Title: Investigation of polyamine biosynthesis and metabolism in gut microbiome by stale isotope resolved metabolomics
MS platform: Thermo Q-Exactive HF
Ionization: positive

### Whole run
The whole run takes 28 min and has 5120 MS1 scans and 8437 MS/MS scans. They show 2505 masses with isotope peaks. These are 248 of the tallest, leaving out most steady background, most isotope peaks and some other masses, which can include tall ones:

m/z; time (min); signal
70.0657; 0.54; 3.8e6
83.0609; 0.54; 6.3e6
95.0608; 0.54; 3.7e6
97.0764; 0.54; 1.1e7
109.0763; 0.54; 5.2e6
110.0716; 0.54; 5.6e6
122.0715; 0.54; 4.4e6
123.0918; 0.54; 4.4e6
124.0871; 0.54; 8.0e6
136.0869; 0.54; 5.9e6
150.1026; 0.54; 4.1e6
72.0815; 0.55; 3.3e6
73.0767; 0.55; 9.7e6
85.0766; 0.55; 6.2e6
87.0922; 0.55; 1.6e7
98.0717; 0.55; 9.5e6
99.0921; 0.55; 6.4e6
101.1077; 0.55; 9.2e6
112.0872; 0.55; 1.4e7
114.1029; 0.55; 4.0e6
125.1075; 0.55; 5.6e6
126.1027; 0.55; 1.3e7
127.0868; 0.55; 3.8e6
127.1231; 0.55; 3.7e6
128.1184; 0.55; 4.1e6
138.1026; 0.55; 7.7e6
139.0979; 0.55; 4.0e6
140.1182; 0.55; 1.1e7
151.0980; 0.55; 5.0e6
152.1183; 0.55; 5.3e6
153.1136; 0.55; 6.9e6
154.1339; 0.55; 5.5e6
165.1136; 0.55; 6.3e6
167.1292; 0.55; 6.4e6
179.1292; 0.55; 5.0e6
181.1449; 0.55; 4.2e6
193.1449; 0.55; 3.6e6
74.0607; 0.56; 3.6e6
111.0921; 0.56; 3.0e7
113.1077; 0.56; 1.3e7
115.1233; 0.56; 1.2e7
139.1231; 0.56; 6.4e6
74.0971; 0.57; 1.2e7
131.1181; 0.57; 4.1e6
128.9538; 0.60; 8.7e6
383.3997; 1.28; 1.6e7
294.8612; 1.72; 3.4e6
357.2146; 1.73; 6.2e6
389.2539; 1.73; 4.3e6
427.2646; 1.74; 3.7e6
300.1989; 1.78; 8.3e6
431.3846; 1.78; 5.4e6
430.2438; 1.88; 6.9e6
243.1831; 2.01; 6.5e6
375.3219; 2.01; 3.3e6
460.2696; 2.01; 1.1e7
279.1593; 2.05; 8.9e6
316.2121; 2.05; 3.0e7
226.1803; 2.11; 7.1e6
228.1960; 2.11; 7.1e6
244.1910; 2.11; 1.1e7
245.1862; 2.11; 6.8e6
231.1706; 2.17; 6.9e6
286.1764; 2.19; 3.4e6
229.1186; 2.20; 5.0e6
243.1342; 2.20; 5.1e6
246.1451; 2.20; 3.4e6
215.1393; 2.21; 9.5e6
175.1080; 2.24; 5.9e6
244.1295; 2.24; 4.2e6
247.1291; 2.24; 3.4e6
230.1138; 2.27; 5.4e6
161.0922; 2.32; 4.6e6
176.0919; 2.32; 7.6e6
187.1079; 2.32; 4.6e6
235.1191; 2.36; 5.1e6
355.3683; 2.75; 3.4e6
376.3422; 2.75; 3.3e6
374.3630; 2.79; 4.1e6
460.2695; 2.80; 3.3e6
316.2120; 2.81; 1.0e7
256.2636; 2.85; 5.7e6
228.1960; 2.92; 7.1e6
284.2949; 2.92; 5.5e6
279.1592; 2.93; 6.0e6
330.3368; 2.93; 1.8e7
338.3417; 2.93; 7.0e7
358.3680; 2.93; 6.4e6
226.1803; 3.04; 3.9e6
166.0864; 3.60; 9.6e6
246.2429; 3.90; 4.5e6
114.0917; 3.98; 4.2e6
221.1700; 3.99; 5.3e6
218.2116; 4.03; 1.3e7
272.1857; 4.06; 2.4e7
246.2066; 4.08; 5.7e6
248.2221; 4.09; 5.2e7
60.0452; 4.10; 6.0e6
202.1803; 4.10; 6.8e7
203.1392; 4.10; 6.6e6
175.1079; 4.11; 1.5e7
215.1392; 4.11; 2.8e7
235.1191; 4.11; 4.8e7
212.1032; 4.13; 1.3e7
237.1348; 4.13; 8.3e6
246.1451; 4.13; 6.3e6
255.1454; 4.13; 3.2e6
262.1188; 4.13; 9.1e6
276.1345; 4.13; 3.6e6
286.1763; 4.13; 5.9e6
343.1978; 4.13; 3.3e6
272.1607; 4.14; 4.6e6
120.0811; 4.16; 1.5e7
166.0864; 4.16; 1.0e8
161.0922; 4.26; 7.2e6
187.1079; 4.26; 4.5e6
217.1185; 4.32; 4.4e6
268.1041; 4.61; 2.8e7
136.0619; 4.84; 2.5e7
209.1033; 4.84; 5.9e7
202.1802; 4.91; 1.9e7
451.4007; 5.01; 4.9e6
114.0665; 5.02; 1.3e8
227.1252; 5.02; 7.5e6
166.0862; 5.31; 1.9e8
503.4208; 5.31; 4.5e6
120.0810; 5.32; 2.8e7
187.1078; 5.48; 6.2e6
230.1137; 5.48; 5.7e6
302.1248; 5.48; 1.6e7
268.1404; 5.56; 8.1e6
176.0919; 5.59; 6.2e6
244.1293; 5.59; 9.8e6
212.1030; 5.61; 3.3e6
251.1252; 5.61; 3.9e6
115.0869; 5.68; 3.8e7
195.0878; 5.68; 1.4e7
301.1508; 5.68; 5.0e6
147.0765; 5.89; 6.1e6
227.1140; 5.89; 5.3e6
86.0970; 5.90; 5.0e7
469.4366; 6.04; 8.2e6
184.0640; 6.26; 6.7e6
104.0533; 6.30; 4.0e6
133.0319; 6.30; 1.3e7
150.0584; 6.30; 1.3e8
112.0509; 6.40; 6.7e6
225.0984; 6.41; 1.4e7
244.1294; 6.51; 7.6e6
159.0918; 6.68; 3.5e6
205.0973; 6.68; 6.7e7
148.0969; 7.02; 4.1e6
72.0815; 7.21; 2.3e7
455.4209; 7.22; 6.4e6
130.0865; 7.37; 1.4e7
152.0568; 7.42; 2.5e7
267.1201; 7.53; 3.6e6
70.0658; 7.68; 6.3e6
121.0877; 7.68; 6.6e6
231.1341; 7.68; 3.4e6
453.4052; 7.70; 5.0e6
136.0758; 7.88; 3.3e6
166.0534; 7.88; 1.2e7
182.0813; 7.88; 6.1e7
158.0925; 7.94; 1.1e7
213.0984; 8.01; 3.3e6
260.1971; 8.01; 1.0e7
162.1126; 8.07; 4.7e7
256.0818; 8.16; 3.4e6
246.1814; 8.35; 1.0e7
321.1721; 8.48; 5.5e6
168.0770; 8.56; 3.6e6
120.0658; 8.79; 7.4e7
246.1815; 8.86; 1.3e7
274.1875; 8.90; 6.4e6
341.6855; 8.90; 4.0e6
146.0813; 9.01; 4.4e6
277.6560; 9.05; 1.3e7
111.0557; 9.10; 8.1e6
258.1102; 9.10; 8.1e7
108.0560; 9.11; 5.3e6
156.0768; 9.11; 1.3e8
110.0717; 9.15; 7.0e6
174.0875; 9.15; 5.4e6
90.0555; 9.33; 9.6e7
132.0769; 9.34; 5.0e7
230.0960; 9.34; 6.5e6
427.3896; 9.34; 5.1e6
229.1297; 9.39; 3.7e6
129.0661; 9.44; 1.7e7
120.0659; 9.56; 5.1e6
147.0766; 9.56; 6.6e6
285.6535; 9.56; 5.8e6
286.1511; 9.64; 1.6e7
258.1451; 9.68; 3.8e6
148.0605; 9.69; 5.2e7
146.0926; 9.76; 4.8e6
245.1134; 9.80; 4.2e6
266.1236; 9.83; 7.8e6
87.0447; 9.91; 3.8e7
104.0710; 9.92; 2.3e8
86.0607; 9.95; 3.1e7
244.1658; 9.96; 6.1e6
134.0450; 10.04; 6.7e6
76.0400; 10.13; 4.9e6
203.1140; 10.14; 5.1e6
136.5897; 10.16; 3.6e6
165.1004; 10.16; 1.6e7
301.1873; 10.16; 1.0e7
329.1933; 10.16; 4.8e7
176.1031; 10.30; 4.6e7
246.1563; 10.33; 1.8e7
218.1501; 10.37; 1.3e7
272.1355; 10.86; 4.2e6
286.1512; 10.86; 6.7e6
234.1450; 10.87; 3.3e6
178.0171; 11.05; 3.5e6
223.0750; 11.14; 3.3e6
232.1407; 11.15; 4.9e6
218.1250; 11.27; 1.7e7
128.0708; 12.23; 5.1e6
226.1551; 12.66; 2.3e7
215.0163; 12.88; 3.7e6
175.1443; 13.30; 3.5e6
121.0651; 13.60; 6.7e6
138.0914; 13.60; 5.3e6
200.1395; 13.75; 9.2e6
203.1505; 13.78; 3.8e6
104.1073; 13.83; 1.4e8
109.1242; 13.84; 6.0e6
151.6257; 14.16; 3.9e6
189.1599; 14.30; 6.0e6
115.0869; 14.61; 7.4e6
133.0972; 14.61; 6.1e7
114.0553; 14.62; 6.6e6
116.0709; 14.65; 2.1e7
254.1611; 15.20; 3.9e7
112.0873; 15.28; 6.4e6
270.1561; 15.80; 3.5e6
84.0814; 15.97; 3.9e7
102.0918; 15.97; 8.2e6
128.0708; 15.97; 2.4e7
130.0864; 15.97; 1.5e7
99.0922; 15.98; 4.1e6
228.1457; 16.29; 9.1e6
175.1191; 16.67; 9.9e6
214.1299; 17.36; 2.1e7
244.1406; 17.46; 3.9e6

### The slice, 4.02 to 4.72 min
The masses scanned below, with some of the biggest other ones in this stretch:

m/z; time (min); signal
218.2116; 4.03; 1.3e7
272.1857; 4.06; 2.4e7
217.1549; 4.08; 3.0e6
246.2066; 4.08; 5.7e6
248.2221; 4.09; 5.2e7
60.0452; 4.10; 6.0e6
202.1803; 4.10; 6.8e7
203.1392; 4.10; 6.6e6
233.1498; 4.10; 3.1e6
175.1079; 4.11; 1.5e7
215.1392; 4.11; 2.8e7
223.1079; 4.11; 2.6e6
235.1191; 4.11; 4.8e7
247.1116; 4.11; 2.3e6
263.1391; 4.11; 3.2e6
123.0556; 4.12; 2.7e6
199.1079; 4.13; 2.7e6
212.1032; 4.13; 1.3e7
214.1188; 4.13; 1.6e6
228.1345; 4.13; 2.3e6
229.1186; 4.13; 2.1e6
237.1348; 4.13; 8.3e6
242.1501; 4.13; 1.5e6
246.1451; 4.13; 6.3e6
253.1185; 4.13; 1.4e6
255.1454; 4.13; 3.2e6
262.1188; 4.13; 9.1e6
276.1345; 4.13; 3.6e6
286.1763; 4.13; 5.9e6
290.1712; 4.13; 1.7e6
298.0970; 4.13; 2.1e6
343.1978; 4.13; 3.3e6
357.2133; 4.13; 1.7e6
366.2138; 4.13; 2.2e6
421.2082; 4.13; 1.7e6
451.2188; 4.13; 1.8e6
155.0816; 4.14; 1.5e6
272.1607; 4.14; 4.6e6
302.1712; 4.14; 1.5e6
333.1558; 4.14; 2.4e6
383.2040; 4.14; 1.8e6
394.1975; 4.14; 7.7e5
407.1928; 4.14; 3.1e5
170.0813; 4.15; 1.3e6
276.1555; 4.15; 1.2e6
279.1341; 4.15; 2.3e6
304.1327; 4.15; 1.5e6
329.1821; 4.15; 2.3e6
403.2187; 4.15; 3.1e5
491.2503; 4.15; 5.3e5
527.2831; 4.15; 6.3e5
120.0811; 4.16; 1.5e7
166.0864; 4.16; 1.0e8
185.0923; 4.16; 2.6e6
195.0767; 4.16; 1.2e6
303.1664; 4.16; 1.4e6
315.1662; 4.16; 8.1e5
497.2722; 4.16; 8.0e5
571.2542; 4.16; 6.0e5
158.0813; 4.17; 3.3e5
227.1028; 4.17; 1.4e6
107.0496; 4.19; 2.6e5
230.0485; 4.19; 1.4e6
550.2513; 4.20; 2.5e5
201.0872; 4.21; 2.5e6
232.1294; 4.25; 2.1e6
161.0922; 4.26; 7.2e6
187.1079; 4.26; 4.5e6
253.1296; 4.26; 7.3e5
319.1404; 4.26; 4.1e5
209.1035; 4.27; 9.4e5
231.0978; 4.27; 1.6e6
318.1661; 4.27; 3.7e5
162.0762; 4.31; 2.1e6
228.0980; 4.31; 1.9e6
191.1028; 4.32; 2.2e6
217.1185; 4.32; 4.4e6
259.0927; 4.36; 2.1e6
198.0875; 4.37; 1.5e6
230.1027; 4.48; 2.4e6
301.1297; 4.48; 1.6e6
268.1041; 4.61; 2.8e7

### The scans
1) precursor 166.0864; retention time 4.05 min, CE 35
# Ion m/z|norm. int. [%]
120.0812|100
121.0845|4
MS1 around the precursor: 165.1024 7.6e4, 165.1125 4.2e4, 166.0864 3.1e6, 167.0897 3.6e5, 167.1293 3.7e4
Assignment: [M+H]+, C9H11NO2, NC(Cc1ccccc1)C(=O)O, Phenylalanine [level 2]. Compound class: Organic acids and derivatives / Carboxylic acids and derivatives.
Peak assignments:
  120.0812 = C8H10N+ (CH2O2 lost)

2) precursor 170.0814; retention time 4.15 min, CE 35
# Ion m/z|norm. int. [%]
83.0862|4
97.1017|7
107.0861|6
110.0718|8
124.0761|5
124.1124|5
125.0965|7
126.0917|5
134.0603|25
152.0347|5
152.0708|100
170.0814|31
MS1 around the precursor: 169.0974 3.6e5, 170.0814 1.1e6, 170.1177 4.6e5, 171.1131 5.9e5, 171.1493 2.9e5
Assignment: [M+H]+ of C8H11NO3; best candidate, uncertain: pyridoxine, Cc1ncc(CO)c(CO)c1O. Likely class: Pyridines and derivatives.
Peak assignments:
  83.0862 = C6H11+ (C2HNO3 lost)
  124.0761 = C7H10NO+ (CH2O2 lost)
  126.0917 = C7H12NO+ (CO2 lost)
  134.0603 = C8H8NO+ (2 H2O lost)
  152.0708 = C8H10NO2+ (H2O lost)
  170.0814 = C8H12NO3+ (precursor)
Chance of each structure for C8H11NO3 [M+H]+:
  pyridoxine, Cc1ncc(CO)c(CO)c1O 0.67
  5,6-bis(hydroxymethyl)-2-methylpyridin-3-ol, Cc1nc(CO)c(CO)cc1O 0.06
  3,5-bis(hydroxymethyl)-6-methyl-1H-pyridin-2-one, Cc1[nH]c(=O)c(CO)cc1CO 0.06
  none of these 0.21

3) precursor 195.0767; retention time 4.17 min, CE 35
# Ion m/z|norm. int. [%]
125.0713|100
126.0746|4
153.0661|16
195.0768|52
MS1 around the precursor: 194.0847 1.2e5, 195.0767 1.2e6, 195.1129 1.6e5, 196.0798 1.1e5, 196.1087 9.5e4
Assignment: [M+H-H2O]+ of C9H12N2O4; a weak lead is O=C(O)CC1NC(=O)C2CCCN2C1=O or something close to it.
Peak assignments:
  125.0713 = C6H9N2O+ (C3H2O2 lost)
  153.0661 = C7H9N2O2+ (C2H2O lost)
  195.0768 = C9H11N2O3+ (precursor)

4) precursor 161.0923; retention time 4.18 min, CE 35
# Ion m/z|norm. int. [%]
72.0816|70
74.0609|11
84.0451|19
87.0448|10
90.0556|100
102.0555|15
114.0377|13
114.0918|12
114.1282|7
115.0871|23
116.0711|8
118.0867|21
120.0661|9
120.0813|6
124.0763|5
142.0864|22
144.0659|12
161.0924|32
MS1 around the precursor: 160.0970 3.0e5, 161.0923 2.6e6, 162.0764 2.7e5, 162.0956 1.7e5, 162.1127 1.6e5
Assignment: Ion C6H13N2O3+, likely [M+H]+ of C6H12N2O3; structure open.
Peak assignments:
  72.0816 = C4H10N+ (C2H3NO3 lost)
  74.0609 = C3H8NO+ (C3H5NO2 lost)
  84.0451 = C4H6NO+ (C2H7NO2 lost)
  87.0448 = C4H7O2+ (C2H6N2O lost)
  90.0556 = C3H8NO2+ (C3H5NO lost)
  102.0555 = C4H8NO2+ (C2H5NO lost)
  115.0871 = C5H11N2O+ (CH2O2 lost)
  116.0711 = C5H10NO2+ (CH3NO lost)
  118.0867 = C5H12NO2+ (HNCO lost)
  120.0661 = C4H10NO3+ (C2H3N lost)
  144.0659 = C6H10NO3+ (NH3 lost)
  161.0924 = C6H13N2O3+ (precursor)

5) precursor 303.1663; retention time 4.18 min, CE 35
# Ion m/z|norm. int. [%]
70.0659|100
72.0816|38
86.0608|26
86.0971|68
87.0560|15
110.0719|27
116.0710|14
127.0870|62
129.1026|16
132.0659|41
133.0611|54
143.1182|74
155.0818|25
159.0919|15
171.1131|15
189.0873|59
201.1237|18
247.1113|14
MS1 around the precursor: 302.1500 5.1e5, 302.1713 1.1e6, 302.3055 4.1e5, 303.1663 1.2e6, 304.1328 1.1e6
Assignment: Ion C12H23N4O5+, likely [M+H]+ of C12H22N4O5; structure open.
Peak assignments:
  70.0659 = C4H8N+
  72.0816 = C4H10N+
  86.0608 = C4H8NO+
  86.0971 = C5H12N+
  87.0560 = C3H7N2O+
  110.0719 = C5H8N3+
  116.0710 = C5H10NO2+
  127.0870 = C6H11N2O+
  129.1026 = C6H13N2O+
  132.0659 = C5H10NO3+
  133.0611 = C4H9N2O3+
  143.1182 = C7H15N2O+
  155.0818 = C7H11N2O2+
  159.0919 = C10H11N2+
  171.1131 = C8H15N2O2+
  189.0873 = C7H13N2O4+
  201.1237 = C9H17N2O3+

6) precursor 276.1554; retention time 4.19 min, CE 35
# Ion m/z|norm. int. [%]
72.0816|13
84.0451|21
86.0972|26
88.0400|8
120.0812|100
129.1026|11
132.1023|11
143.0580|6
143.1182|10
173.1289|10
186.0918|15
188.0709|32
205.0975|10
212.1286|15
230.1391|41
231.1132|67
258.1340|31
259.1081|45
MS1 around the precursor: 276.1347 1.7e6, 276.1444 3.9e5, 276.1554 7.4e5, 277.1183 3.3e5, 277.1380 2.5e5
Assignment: Tentative composition C11H22N3O5+. This spectrum alone may not be enough to confirm it. The spectrum may be mixed.

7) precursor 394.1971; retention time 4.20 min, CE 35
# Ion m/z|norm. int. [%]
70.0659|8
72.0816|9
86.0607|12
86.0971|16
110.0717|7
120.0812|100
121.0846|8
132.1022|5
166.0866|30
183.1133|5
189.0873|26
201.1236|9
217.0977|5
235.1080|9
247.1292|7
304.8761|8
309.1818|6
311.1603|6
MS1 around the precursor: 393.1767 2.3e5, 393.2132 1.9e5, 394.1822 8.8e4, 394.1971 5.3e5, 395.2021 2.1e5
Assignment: [M+H]+ of C19H27N3O6; a weak lead is Leu-Asp-Phe, CC(C)CC(N)C(=O)NC(CC(=O)O)C(=O)NC(Cc1ccccc1)C(=O)O or something close to it.
Peak assignments:
  70.0659 = C4H8N+
  72.0816 = C4H10N+
  86.0607 = C4H8NO+
  86.0971 = C5H12N+
  110.0717 = C5H8N3+
  120.0812 = C8H10N+
  132.1022 = C6H14NO2+
  166.0866 = C9H12NO2+
  183.1133 = C9H15N2O2+
  189.0873 = C7H13N2O4+
  201.1236 = C9H17N2O3+
  217.0977 = C12H13N2O2+
  235.1080 = C12H15N2O3+
  247.1292 = C10H19N2O5+
  309.1818 = C16H25N2O4+ (C3H3NO2 lost)
  311.1603 = C15H23N2O5+ (C4H5NO lost)

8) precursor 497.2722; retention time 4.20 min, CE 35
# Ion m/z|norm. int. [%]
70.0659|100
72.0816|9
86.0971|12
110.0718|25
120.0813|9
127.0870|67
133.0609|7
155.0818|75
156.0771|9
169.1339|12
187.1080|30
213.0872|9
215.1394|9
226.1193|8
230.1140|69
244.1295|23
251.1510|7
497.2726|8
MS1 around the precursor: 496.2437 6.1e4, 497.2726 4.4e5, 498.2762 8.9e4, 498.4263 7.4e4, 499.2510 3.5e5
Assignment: [M+H]+ of C22H36N6O7; a weak lead is CCC(C)C(NC(=O)C1CCCN1C(=O)CN)C(=O)N1CCCC1C(=O)NC(CC(N)=O)C(=O)O or something close to it. Likely class: Polypeptides.
Peak assignments:
  70.0659 = C4H8N+
  72.0816 = C4H10N+
  86.0971 = C5H12N+
  110.0718 = C5H8N3+
  120.0813 = C8H10N+
  127.0870 = C6H11N2O+
  133.0609 = C4H9N2O3+
  155.0818 = C7H11N2O2+
  156.0771 = C6H10N3O2+
  169.1339 = C9H17N2O+
  187.1080 = C8H15N2O3+
  213.0872 = C9H13N2O4+
  215.1394 = C10H19N2O3+
  226.1193 = C10H16N3O3+
  230.1140 = C9H16N3O4+
  244.1295 = C10H18N3O4+
  251.1510 = C12H19N4O2+
  497.2726 = C22H37N6O7+ (precursor)
Chance of each structure for C22H36N6O7 [M+H]+:
  CCC(C)C(NC(=O)C1CCCN1C(=O)CN)C(=O)N1CCCC1C(=O)NC(CC(N)=O)C(=O)O 0.20
  CC(C)CC(NC(=O)C1CCCN1C(=O)CN)C(=O)N1CCCC1C(=O)NC(CC(N)=O)C(=O)O (in silico) 0.06
  none of these 0.74

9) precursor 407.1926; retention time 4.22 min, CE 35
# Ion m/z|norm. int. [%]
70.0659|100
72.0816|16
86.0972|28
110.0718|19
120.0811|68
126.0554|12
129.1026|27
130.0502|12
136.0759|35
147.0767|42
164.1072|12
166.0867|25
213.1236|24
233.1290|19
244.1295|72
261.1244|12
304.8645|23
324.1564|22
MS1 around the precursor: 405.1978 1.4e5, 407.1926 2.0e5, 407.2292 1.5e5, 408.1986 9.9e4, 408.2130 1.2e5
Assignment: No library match. Formula: undetermined. By mass alone: 164.1072 C10H14NO+, 147.0767 C5H11N2O3+, 136.0759 C8H10NO+, 130.0502 C5H8NO3+, 129.1026 C6H13N2O+, 126.0554 C6H8NO2+, 120.0811 C8H10N+, 110.0718 C5H8N3+, 86.0972 C5H12N+, 72.0816 C4H10N+, 70.0659 C4H8N+. Often a marker: 136.0759 (tyrosine immonium), 120.0811 (phenylalanine immonium), 110.0718 (histidine immonium); isomers are possible.

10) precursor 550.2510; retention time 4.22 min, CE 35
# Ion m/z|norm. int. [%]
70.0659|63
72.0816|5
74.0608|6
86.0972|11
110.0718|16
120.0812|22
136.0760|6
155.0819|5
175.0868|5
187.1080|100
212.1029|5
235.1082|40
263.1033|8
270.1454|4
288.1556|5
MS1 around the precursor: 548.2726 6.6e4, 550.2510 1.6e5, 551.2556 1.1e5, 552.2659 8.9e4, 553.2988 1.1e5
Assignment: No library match. Formula: undetermined. By mass alone: 136.0760 C8H10NO+, 120.0812 C8H10N+, 110.0718 C5H8N3+, 86.0972 C5H12N+, 74.0608 C3H8NO+, 70.0659 C4H8N+. Often a marker: 120.0812 (phenylalanine immonium), 110.0718 (histidine immonium), 70.0659 (proline immonium); isomers are possible.

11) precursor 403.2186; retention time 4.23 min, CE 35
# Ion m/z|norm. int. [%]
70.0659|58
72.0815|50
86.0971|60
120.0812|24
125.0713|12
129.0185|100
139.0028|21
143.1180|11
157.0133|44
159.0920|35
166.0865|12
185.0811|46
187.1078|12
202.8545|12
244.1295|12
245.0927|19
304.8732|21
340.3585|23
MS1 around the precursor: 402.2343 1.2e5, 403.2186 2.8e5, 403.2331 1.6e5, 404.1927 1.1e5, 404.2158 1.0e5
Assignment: Tentative composition C17H31N4O7+. This spectrum alone may not be enough to confirm it.
Peak assignments:
  70.0659 = C4H8N+
  72.0815 = C4H10N+
  86.0971 = C5H12N+
  120.0812 = C8H10N+
  125.0713 = C6H9N2O+
  129.0185 = C5H5O4+
  143.1180 = C7H15N2O+
  157.0133 = C6H5O5+
  159.0920 = C10H11N2+
  166.0865 = C9H12NO2+
  185.0811 = C9H13O4+
  187.1078 = C8H15N2O3+
  244.1295 = C10H18N3O4+

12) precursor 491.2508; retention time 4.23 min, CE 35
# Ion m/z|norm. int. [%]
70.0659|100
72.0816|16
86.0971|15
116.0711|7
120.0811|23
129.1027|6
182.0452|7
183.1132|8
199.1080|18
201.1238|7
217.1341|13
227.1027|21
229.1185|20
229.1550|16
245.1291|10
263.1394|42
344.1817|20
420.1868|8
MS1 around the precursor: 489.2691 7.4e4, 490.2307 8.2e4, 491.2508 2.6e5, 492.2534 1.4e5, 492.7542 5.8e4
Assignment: Ion C24H35N4O7+, likely [M+H]+ of C24H34N4O7; structure open.
Peak assignments:
  70.0659 = C4H8N+
  72.0816 = C4H10N+
  86.0971 = C5H12N+
  116.0711 = C5H10NO2+
  120.0811 = C8H10N+
  129.1027 = C6H13N2O+
  182.0452 = C8H8NO4+
  183.1132 = C9H15N2O2+
  199.1080 = C9H15N2O3+
  201.1238 = C9H17N2O3+
  217.1341 = C13H17N2O+
  227.1027 = C10H15N2O4+
  229.1185 = C10H17N2O4+
  229.1550 = C11H21N2O3+
  245.1291 = C14H17N2O2+
  263.1394 = C14H19N2O3+
Chance of each structure for C24H34N4O7 [M+H]+:
  CC(C)C(NC(=O)C(CCC(=O)O)NC(=O)C1CCCN1C(=O)C(N)Cc1ccccc1)C(=O)O (in silico) 0.08
  CC(C)C(N)C(=O)NC(CCC(=O)O)C(=O)N1CCCC1C(=O)NC(Cc1ccccc1)C(=O)O (in silico) 0.05
  none of these 0.87

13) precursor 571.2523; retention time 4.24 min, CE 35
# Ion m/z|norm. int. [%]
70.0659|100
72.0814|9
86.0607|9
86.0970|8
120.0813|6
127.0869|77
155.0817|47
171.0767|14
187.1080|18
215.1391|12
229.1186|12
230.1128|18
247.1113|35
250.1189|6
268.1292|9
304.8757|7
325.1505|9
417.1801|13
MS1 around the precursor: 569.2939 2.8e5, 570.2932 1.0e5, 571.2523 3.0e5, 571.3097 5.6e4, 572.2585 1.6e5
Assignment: Ion C24H39N6O8S+, likely [M+H]+ of C24H38N6O8S; structure open.
Peak assignments:
  70.0659 = C4H8N+
  72.0814 = C4H10N+
  86.0607 = C4H8NO+
  86.0970 = C5H12N+
  120.0813 = C8H10N+
  127.0869 = C6H11N2O+
  155.0817 = C7H11N2O2+
  171.0767 = C7H11N2O3+
  187.1080 = C8H15N2O3+
  215.1391 = C10H19N2O3+
  229.1186 = C10H17N2O4+
  250.1189 = C12H16N3O3+
Chance of each structure for C24H38N6O8S [M+H]+:
  CSCCC(NC(=O)C1CCCN1C(=O)CNC(=O)C1CC(O)CN1C(=O)C1CCCN1C(=O)CN)C(=O)O (in silico) 0.17
  none of these 0.83

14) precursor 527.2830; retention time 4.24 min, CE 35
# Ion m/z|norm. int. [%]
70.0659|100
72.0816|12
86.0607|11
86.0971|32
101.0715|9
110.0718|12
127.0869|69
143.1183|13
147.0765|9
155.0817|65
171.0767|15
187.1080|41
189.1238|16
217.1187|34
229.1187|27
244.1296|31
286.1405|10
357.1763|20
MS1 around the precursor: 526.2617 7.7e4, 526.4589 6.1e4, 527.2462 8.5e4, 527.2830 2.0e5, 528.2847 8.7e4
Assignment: Tentative composition C23H39N6O8+. This spectrum alone may not be enough to confirm it.
Peak assignments:
  70.0659 = C4H8N+
  72.0816 = C4H10N+
  86.0607 = C4H8NO+
  86.0971 = C5H12N+
  101.0715 = C4H9N2O+
  110.0718 = C5H8N3+
  127.0869 = C6H11N2O+
  143.1183 = C7H15N2O+
  147.0765 = C5H11N2O3+
  155.0817 = C7H11N2O2+
  171.0767 = C7H11N2O3+
  187.1080 = C8H15N2O3+
  189.1238 = C8H17N2O3+
  217.1187 = C9H17N2O4+
  229.1187 = C10H17N2O4+
  244.1296 = C10H18N3O4+
  286.1405 = C12H20N3O5+

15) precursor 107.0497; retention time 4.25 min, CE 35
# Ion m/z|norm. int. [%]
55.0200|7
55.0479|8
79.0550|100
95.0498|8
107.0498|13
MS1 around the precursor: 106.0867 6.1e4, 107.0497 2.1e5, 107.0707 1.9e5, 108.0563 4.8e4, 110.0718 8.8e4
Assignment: Tentative composition C7H7O+. May be an in-source fragment.
Peak assignments:
  79.0550 = C6H7+ (CO lost)
  107.0498 = C7H7O+ (precursor)

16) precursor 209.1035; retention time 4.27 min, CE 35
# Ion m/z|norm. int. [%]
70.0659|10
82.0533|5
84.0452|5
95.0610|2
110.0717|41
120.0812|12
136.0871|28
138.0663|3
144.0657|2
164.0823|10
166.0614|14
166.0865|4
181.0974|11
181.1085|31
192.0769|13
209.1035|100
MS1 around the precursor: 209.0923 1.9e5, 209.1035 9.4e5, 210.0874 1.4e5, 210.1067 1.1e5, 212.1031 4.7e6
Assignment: Ion formula C9H13N4O2+; adduct and structure open.
Peak assignments:
  70.0659 = C4H8N+
  84.0452 = C4H6NO+
  95.0610 = C5H7N2+
  110.0717 = C5H8N3+ (C4H5NO2 lost)
  120.0812 = C8H10N+ (CH3N3O2 lost)
  136.0871 = C7H10N3+ (C2H3NO2 lost)
  138.0663 = C6H8N3O+ (C3H5NO lost)
  164.0823 = C8H10N3O+ (CH3NO lost)
  166.0614 = C7H8N3O2+ (C2H5N lost)
  181.1085 = C8H13N4O+ (CO lost)
  192.0769 = C9H10N3O2+ (NH3 lost)
  209.1035 = C9H13N4O2+ (precursor)

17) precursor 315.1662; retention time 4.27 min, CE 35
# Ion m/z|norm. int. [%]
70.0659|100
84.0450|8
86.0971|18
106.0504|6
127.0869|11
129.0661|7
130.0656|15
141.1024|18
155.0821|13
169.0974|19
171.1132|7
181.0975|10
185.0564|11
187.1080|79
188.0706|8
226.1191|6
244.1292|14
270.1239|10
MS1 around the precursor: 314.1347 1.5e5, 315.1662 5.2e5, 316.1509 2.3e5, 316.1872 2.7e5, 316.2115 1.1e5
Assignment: Ion C13H23N4O5+, likely [M+H]+ of C13H22N4O5; structure open.
Peak assignments:
  70.0659 = C4H8N+
  84.0450 = C4H6NO+
  86.0971 = C5H12N+
  106.0504 = C3H8NO3+
  127.0869 = C6H11N2O+
  129.0661 = C5H9N2O2+
  130.0656 = C9H8N+
  141.1024 = C7H13N2O+
  155.0821 = C7H11N2O2+
  169.0974 = C8H13N2O2+
  171.1132 = C8H15N2O2+
  181.0975 = C9H13N2O2+
  185.0564 = C7H9N2O4+
  187.1080 = C8H15N2O3+
  188.0706 = C11H10NO2+
  226.1191 = C10H16N3O3+ (C3H7NO2 lost)
Chance of each structure for C13H22N4O5 [M+H]+:
  CC(NC(=O)C1CCCN1C(=O)C(C)NC(=O)CN)C(=O)O 0.09
  CC(N)C(=O)NCC(=O)N1CCCC1C(=O)NC(C)C(=O)O (in silico) 0.03
  none of these 0.88

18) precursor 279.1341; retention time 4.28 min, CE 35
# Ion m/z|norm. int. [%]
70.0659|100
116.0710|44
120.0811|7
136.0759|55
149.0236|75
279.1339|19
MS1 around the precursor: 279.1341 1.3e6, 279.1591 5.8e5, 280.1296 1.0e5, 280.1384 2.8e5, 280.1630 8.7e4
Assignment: Tentative: tyrosyl-proline (C14H18N2O4, [M+H]+), NC(Cc1ccc(O)cc1)C(=O)N1CCCC1C(=O)O, or a close isomer.
Peak assignments:
  70.0659 = C4H8N+
  116.0710 = C5H10NO2+
  136.0759 = C8H10NO+
  279.1339 = C14H19N2O4+ (precursor)

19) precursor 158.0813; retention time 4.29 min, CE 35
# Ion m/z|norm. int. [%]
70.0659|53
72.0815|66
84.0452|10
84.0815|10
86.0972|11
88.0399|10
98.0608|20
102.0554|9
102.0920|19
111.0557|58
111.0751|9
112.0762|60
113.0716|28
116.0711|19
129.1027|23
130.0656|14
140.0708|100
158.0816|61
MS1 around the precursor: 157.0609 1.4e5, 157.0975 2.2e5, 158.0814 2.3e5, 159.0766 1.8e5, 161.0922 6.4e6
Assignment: Ion C7H12NO3+, likely [M+H]+ of C7H11NO3; structure open.
Peak assignments:
  70.0659 = C4H8N+ (C3H4O3 lost)
  72.0815 = C4H10N+ (C3H2O3 lost)
  84.0452 = C4H6NO+ (C3H6O2 lost)
  84.0815 = C5H10N+ (C2H2O3 lost)
  86.0972 = C5H12N+ (C2O3 lost)
  88.0399 = C3H6NO2+ (C4H6O lost)
  98.0608 = C5H8NO+ (C2H4O2 lost)
  102.0554 = C4H8NO2+ (C3H4O lost)
  102.0920 = C5H12NO+ (C2O2 lost)
  112.0762 = C6H10NO+ (CH2O2 lost)
  116.0711 = C5H10NO2+ (C2H2O lost)
  140.0708 = C7H10NO2+ (H2O lost)
  158.0816 = C7H12NO3+ (precursor)
Chance of each structure for C7H11NO3 [M+H]+:
  N-acetylproline, CC(=O)N1CCCC1C(=O)O 0.34
  none of these 0.66

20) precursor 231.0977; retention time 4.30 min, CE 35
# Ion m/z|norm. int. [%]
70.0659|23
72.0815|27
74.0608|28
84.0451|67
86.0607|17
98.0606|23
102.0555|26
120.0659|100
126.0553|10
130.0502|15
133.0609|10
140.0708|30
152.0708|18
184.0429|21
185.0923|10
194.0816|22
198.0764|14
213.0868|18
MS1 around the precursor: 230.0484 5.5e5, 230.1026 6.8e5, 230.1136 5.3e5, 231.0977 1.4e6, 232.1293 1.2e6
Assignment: [M+H]+ of C9H14N2O5; a weak lead is CC(O)C(NC(=O)C1CCC(=O)N1)C(=O)O or something close to it. Likely class: Carboxylic acids and derivatives.
Peak assignments:
  70.0659 = C4H8N+
  72.0815 = C4H10N+
  74.0608 = C3H8NO+
  84.0451 = C4H6NO+
  86.0607 = C4H8NO+
  98.0606 = C5H8NO+
  102.0555 = C4H8NO2+
  120.0659 = C4H10NO3+
  126.0553 = C6H8NO2+
  130.0502 = C5H8NO3+
  133.0609 = C4H9N2O3+ (C5H6O2 lost)
  140.0708 = C7H10NO2+ (C2H5NO3 lost)
  152.0708 = C8H10NO2+ (CH5NO3 lost)
  185.0923 = C8H13N2O3+ (CH2O2 lost)

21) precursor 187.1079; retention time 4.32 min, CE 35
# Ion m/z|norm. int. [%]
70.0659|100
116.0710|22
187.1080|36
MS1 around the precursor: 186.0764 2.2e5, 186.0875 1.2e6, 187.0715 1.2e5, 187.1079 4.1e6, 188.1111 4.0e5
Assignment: Ion formula C8H15N2O3+; adduct and structure open. Likely class: Carboxylic acids and derivatives. May be an in-source fragment.
Peak assignments:
  70.0659 = C4H8N+
  116.0710 = C5H10NO2+ (C3H5NO lost)
  187.1080 = C8H15N2O3+ (precursor)

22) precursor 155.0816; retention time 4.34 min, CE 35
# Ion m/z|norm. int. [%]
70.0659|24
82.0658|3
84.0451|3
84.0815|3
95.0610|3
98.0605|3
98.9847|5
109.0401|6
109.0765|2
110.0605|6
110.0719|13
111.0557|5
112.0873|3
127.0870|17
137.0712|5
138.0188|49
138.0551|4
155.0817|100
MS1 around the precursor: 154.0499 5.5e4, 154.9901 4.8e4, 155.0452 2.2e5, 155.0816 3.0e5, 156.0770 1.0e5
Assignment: Appears at about the same time as scan 8, which has this ion among its fragments, so it may be a piece broken off in the ion source. Without that clue: Ion formula C7H11N2O2+; adduct and structure open. May be an in-source fragment. The spectrum may be mixed.

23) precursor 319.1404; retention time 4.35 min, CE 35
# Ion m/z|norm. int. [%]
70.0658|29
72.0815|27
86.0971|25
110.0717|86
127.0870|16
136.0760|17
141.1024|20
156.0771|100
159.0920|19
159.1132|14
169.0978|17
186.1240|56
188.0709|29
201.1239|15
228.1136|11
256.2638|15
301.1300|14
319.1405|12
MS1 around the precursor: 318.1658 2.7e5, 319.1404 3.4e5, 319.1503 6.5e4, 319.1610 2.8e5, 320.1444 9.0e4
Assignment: [M+H]+ of C15H18N4O4; a weak lead is YH dipeptide, NC(Cc1ccc(O)cc1)C(=O)NC(Cc1cnc[nH]1)C(=O)O or something close to it. Likely class: Carboxylic acids and derivatives. The spectrum may be mixed.
Peak assignments:
  70.0658 = C4H8N+
  72.0815 = C4H10N+
  86.0971 = C5H12N+
  110.0717 = C5H8N3+
  127.0870 = C6H11N2O+
  136.0760 = C8H10NO+
  141.1024 = C7H13N2O+
  156.0771 = C6H10N3O2+
  159.0920 = C10H11N2+
  159.1132 = C7H15N2O2+
  169.0978 = C8H13N2O2+
  188.0709 = C11H10NO2+
  228.1136 = C13H14N3O+ (C2H5NO3 lost)
  301.1300 = C15H17N4O3+ (H2O lost)
  319.1405 = C15H19N4O4+ (precursor)
Chance of each structure for C15H18N4O4 [M+H]+:
  YH dipeptide, NC(Cc1ccc(O)cc1)C(=O)NC(Cc1cnc[nH]1)C(=O)O 0.26
  none of these 0.74

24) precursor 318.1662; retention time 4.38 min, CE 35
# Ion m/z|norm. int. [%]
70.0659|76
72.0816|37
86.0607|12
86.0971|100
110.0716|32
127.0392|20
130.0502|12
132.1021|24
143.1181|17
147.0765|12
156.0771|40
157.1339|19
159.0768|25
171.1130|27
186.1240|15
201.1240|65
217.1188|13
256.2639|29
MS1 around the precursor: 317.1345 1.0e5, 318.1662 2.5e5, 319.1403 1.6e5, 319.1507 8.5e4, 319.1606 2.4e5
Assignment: Ion C13H24N3O6+, likely [M+H]+ of C13H23N3O6; structure open.
Peak assignments:
  70.0659 = C4H8N+
  72.0816 = C4H10N+
  86.0607 = C4H8NO+
  86.0971 = C5H12N+
  110.0716 = C5H8N3+
  127.0392 = C6H7O3+
  130.0502 = C5H8NO3+
  132.1021 = C6H14NO2+
  143.1181 = C7H15N2O+
  147.0765 = C5H11N2O3+
  156.0771 = C6H10N3O2+
  157.1339 = C8H17N2O+
  159.0768 = C6H11N2O3+
  171.1130 = C8H15N2O2+
  186.1240 = C8H16N3O2+
  201.1240 = C9H17N2O3+
  217.1188 = C9H17N2O4+

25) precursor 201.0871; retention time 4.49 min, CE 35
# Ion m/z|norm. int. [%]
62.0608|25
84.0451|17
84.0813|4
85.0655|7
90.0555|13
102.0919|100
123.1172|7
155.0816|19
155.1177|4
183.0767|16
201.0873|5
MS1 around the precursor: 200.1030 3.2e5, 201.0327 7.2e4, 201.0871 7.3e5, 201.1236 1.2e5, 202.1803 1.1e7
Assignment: Ion formula C8H13N2O4+; adduct and structure open. Likely class: Carboxylic acids and derivatives.
Peak assignments:
  62.0608 = C2H8NO+
  84.0451 = C4H6NO+
  84.0813 = C5H10N+
  85.0655 = C5H9O+
  90.0555 = C3H8NO2+
  102.0919 = C5H12NO+ (C3HNO3 lost)
  155.0816 = C7H11N2O2+ (CH2O2 lost)
  183.0767 = C8H11N2O3+ (H2O lost)
  201.0873 = C8H13N2O4+ (precursor)

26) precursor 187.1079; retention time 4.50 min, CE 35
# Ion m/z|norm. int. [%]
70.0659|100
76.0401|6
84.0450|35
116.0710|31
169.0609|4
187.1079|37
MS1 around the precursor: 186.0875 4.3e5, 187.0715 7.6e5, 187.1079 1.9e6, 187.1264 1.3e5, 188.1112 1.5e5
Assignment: Ion formula C8H15N2O3+; adduct and structure open. May be an in-source fragment.
Peak assignments:
  70.0659 = C4H8N+
  76.0401 = C2H6NO2+
  84.0450 = C4H6NO+
  116.0710 = C5H10NO2+ (C3H5NO lost)
  187.1079 = C8H15N2O3+ (precursor)

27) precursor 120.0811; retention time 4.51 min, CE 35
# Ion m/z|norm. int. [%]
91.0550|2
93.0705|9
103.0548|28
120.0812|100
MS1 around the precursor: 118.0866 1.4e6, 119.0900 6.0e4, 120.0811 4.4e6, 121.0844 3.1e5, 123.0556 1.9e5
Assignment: This mass peaks at the same time as that of scan 1, which has this ion among its fragments, so it may be a piece broken off in the ion source. From this scan alone: Ion formula C8H10N+; adduct and structure open. May be an in-source fragment.
Peak assignments:
  91.0550 = C7H7+ (CH3N lost)
  93.0705 = C7H9+ (HCN lost)
  103.0548 = C8H7+ (NH3 lost)
  120.0812 = C8H10N+ (precursor)

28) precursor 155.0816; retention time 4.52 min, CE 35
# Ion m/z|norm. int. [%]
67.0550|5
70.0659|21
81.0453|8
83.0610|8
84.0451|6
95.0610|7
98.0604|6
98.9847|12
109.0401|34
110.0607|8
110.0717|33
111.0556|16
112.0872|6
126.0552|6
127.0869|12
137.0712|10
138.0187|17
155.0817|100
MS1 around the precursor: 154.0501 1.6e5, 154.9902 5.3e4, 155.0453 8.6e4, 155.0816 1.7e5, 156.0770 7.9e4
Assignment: This mass peaks at the same time as that of scan 8, whose fragments include this mass, so it may be a piece formed before the scan. Going by this scan only: Ion formula C7H11N2O2+; adduct and structure open.
Peak assignments:
  67.0550 = C5H7+ (C2H4N2O2 lost)
  70.0659 = C4H8N+ (C3H3NO2 lost)
  81.0453 = C4H5N2+ (C3H6O2 lost)
  83.0610 = C4H7N2+ (C3H4O2 lost)
  84.0451 = C4H6NO+ (C3H5NO lost)
  95.0610 = C5H7N2+ (C2H4O2 lost)
  98.0604 = C5H8NO+ (C2H3NO lost)
  109.0401 = C5H5N2O+ (C2H6O lost)
  110.0607 = C6H8NO+ (CH3NO lost)
  111.0556 = C5H7N2O+ (C2H4O lost)
  126.0552 = C6H8NO2+ (CH3N lost)
  127.0869 = C6H11N2O+ (CO lost)
  137.0712 = C7H9N2O+ (H2O lost)
  155.0817 = C7H11N2O2+ (precursor)

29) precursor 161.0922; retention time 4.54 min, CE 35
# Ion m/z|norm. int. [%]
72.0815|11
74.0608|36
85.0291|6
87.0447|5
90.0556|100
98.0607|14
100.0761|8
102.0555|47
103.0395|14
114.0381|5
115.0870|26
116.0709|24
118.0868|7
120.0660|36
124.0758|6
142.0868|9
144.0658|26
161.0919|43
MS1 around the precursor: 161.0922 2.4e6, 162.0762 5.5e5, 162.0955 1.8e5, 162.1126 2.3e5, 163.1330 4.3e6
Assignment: Ion formula C6H13N2O3+; adduct and structure open. Likely class: Carboxylic acids and derivatives.
Peak assignments:
  72.0815 = C4H10N+ (C2H3NO3 lost)
  74.0608 = C3H8NO+ (C3H5NO2 lost)
  85.0291 = C4H5O2+ (C2H8N2O lost)
  87.0447 = C4H7O2+ (C2H6N2O lost)
  90.0556 = C3H8NO2+ (C3H5NO lost)
  98.0607 = C5H8NO+ (CH5NO2 lost)
  100.0761 = C5H10NO+ (CH3NO2 lost)
  102.0555 = C4H8NO2+ (C2H5NO lost)
  103.0395 = C4H7O3+ (C2H6N2 lost)
  115.0870 = C5H11N2O+ (CH2O2 lost)
  116.0709 = C5H10NO2+ (CH3NO lost)
  118.0868 = C5H12NO2+ (HNCO lost)
  120.0660 = C4H10NO3+ (C2H3N lost)
  144.0658 = C6H10NO3+ (NH3 lost)
  161.0919 = C6H13N2O3+ (precursor)

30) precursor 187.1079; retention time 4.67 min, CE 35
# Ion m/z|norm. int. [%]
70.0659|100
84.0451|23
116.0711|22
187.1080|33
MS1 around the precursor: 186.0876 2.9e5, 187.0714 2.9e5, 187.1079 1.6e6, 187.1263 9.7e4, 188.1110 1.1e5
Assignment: Ion formula C8H15N2O3+; adduct and structure open. Likely class: Carboxylic acids and derivatives. May be an in-source fragment.
Peak assignments:
  70.0659 = C4H8N+
  84.0451 = C4H6NO+
  116.0711 = C5H10NO2+ (C3H5NO lost)
  187.1080 = C8H15N2O3+ (precursor)

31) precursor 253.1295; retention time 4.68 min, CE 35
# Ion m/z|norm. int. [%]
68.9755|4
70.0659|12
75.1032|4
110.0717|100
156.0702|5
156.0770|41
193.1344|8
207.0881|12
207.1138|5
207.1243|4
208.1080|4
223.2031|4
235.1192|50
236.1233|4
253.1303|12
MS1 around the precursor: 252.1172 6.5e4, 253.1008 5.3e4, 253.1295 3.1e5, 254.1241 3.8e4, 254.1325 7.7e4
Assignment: [M+H]+ of C11H16N4O3; a weak lead is Histidylproline, NC(Cc1c[nH]cn1)C(=O)N1CCCC1C(=O)O or something close to it. Likely class: Carboxylic acids and derivatives.
Peak assignments:
  70.0659 = C4H8N+
  110.0717 = C5H8N3+
  156.0770 = C6H10N3O2+ (C5H7NO lost)
  207.0881 = C9H11N4O2+ (C2H6O lost)
  207.1243 = C10H15N4O+ (CH2O2 lost)
  208.1080 = C10H14N3O2+ (CH3NO lost)
  235.1192 = C11H15N4O2+ (H2O lost)
  253.1303 = C11H17N4O3+ (precursor)
Chance of each structure for C11H16N4O3 [M+H]+:
  Histidylproline, NC(Cc1c[nH]cn1)C(=O)N1CCCC1C(=O)O 0.42
  Pro-His, O=C(O)C(Cc1cnc[nH]1)NC(=O)C1CCCN1 0.03
  none of these 0.55

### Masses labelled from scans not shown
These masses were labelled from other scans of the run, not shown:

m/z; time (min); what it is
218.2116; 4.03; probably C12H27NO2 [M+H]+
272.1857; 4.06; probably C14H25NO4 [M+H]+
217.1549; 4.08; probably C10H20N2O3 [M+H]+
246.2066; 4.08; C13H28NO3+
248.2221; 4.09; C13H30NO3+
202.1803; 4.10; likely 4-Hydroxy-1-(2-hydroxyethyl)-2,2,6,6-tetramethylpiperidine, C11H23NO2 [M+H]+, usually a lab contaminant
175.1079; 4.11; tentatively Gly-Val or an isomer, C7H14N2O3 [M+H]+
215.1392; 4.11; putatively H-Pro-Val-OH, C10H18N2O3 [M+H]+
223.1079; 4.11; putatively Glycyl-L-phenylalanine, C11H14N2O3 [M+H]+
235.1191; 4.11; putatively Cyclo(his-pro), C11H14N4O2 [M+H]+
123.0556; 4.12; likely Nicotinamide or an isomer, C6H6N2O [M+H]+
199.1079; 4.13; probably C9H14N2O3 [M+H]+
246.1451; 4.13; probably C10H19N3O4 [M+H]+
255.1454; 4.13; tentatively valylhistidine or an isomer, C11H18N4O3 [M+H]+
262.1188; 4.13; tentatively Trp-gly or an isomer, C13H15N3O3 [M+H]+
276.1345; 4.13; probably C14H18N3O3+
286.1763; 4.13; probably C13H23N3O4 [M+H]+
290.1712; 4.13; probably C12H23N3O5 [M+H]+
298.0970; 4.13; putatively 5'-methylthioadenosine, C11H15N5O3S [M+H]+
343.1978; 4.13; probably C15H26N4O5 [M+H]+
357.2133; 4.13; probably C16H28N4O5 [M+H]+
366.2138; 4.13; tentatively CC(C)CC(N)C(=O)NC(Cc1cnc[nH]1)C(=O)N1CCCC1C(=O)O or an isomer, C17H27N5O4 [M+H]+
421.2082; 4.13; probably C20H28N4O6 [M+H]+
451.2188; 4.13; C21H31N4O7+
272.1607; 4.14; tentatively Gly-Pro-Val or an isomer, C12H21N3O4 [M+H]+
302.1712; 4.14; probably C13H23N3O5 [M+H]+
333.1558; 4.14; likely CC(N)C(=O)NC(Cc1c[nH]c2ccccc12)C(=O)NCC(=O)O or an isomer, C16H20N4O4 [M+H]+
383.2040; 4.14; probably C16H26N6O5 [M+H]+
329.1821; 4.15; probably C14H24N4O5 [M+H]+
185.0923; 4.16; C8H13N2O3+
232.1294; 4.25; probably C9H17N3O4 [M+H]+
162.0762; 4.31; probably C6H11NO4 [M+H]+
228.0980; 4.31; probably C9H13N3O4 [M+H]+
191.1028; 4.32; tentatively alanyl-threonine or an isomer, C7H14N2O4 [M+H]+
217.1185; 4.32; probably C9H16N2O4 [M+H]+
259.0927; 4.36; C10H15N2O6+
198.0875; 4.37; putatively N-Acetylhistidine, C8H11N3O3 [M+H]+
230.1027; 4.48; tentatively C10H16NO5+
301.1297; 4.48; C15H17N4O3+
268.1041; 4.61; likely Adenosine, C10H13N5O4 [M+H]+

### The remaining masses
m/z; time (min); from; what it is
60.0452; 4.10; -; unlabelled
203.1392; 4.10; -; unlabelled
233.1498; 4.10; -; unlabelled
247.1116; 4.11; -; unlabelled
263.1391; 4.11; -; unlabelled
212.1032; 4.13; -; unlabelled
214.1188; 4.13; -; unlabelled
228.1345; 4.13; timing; probably [M+H-H2O]+ of the molecule that gives 246.1451 (C10H19N3O4)
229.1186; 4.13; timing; probably [M+H-NH3]+ of the molecule that gives 246.1451 (C10H19N3O4)
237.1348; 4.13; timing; probably [M+H-H2O]+ of the molecule that gives 255.1454 (tentatively valylhistidine or an isomer)
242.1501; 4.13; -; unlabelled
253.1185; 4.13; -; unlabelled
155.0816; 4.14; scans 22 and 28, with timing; C7H11N2O2+, probably an in-source fragment of the molecule that gives 497.2722 (C22H36N6O7)
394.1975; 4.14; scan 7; tentatively Leu-Asp-Phe or an isomer, C19H27N3O6 [M+H]+
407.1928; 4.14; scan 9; unlabelled
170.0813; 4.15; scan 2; tentatively pyridoxine, C8H11NO3 [M+H]+
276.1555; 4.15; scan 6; tentatively C11H22N3O5+ (the spectrum may be mixed)
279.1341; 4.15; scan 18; tentatively tyrosyl-proline or an isomer, C14H18N2O4 [M+H]+
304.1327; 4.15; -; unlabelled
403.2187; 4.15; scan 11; tentatively C17H31N4O7+
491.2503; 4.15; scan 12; probably C24H34N4O7 [M+H]+
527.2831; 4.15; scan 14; tentatively C23H39N6O8+
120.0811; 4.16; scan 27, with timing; C8H10N+, probably an in-source fragment of the molecule that gives 166.0864 (putatively Phenylalanine)
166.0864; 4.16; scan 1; putatively Phenylalanine, C9H11NO2 [M+H]+
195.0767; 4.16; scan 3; tentatively O=C(O)CC1NC(=O)C2CCCN2C1=O or an isomer, C9H12N2O4 [M+H-H2O]+
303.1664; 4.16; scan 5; probably C12H22N4O5 [M+H]+
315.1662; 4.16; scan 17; probably C13H22N4O5 [M+H]+
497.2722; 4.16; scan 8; tentatively CCC(C)C(NC(=O)C1CCCN1C(=O)CN)C(=O)N1CCCC1C(=O)NC(CC(N)=O)C(=O)O or an isomer, C22H36N6O7 [M+H]+
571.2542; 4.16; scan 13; probably C24H38N6O8S [M+H]+
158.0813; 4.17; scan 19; probably C7H11NO3 [M+H]+
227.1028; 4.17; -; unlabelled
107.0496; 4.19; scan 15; tentatively C7H7O+
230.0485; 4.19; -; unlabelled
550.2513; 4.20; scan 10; unlabelled
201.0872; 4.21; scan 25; C8H13N2O4+
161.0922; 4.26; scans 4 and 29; probably C6H12N2O3 [M+H]+
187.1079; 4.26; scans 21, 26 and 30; C8H15N2O3+
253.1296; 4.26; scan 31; tentatively Histidylproline or an isomer, C11H16N4O3 [M+H]+
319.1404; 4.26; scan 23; tentatively YH dipeptide or an isomer, C15H18N4O4 [M+H]+ (the spectrum may be mixed)
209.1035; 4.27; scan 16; C9H13N4O2+
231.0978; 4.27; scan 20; tentatively CC(O)C(NC(=O)C1CCC(=O)N1)C(=O)O or an isomer, C9H14N2O5 [M+H]+
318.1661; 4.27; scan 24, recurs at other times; probably C13H23N3O6 [M+H]+ (perhaps background, or a peak's tail)

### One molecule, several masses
- At 4.13 min, 2 masses probably come from one molecule, tentatively valylhistidine or an isomer (C11H18N4O3): 255.1454 [M+H]+ and 237.1348 [M+H-H2O]+.
- At 4.13 min, 3 masses probably come from one molecule, C10H19N3O4: 246.1451 [M+H]+, 228.1345 [M+H-H2O]+ and 229.1186 [M+H-NH3]+.
- At 4.16 min, 2 masses probably come from one molecule, putatively Phenylalanine (C9H11NO2): 166.0864 [M+H]+ and 120.0811 fragment.
- At 4.16 min, 2 masses probably come from one molecule, tentatively CCC(C)C(NC(=O)C1CCCN1C(=O)CN)C(=O)N1CCCC1C(=O)NC(CC(N)=O)C(=O)O or an isomer (C22H36N6O7): 497.2722 [M+H]+ and 155.0816 fragment.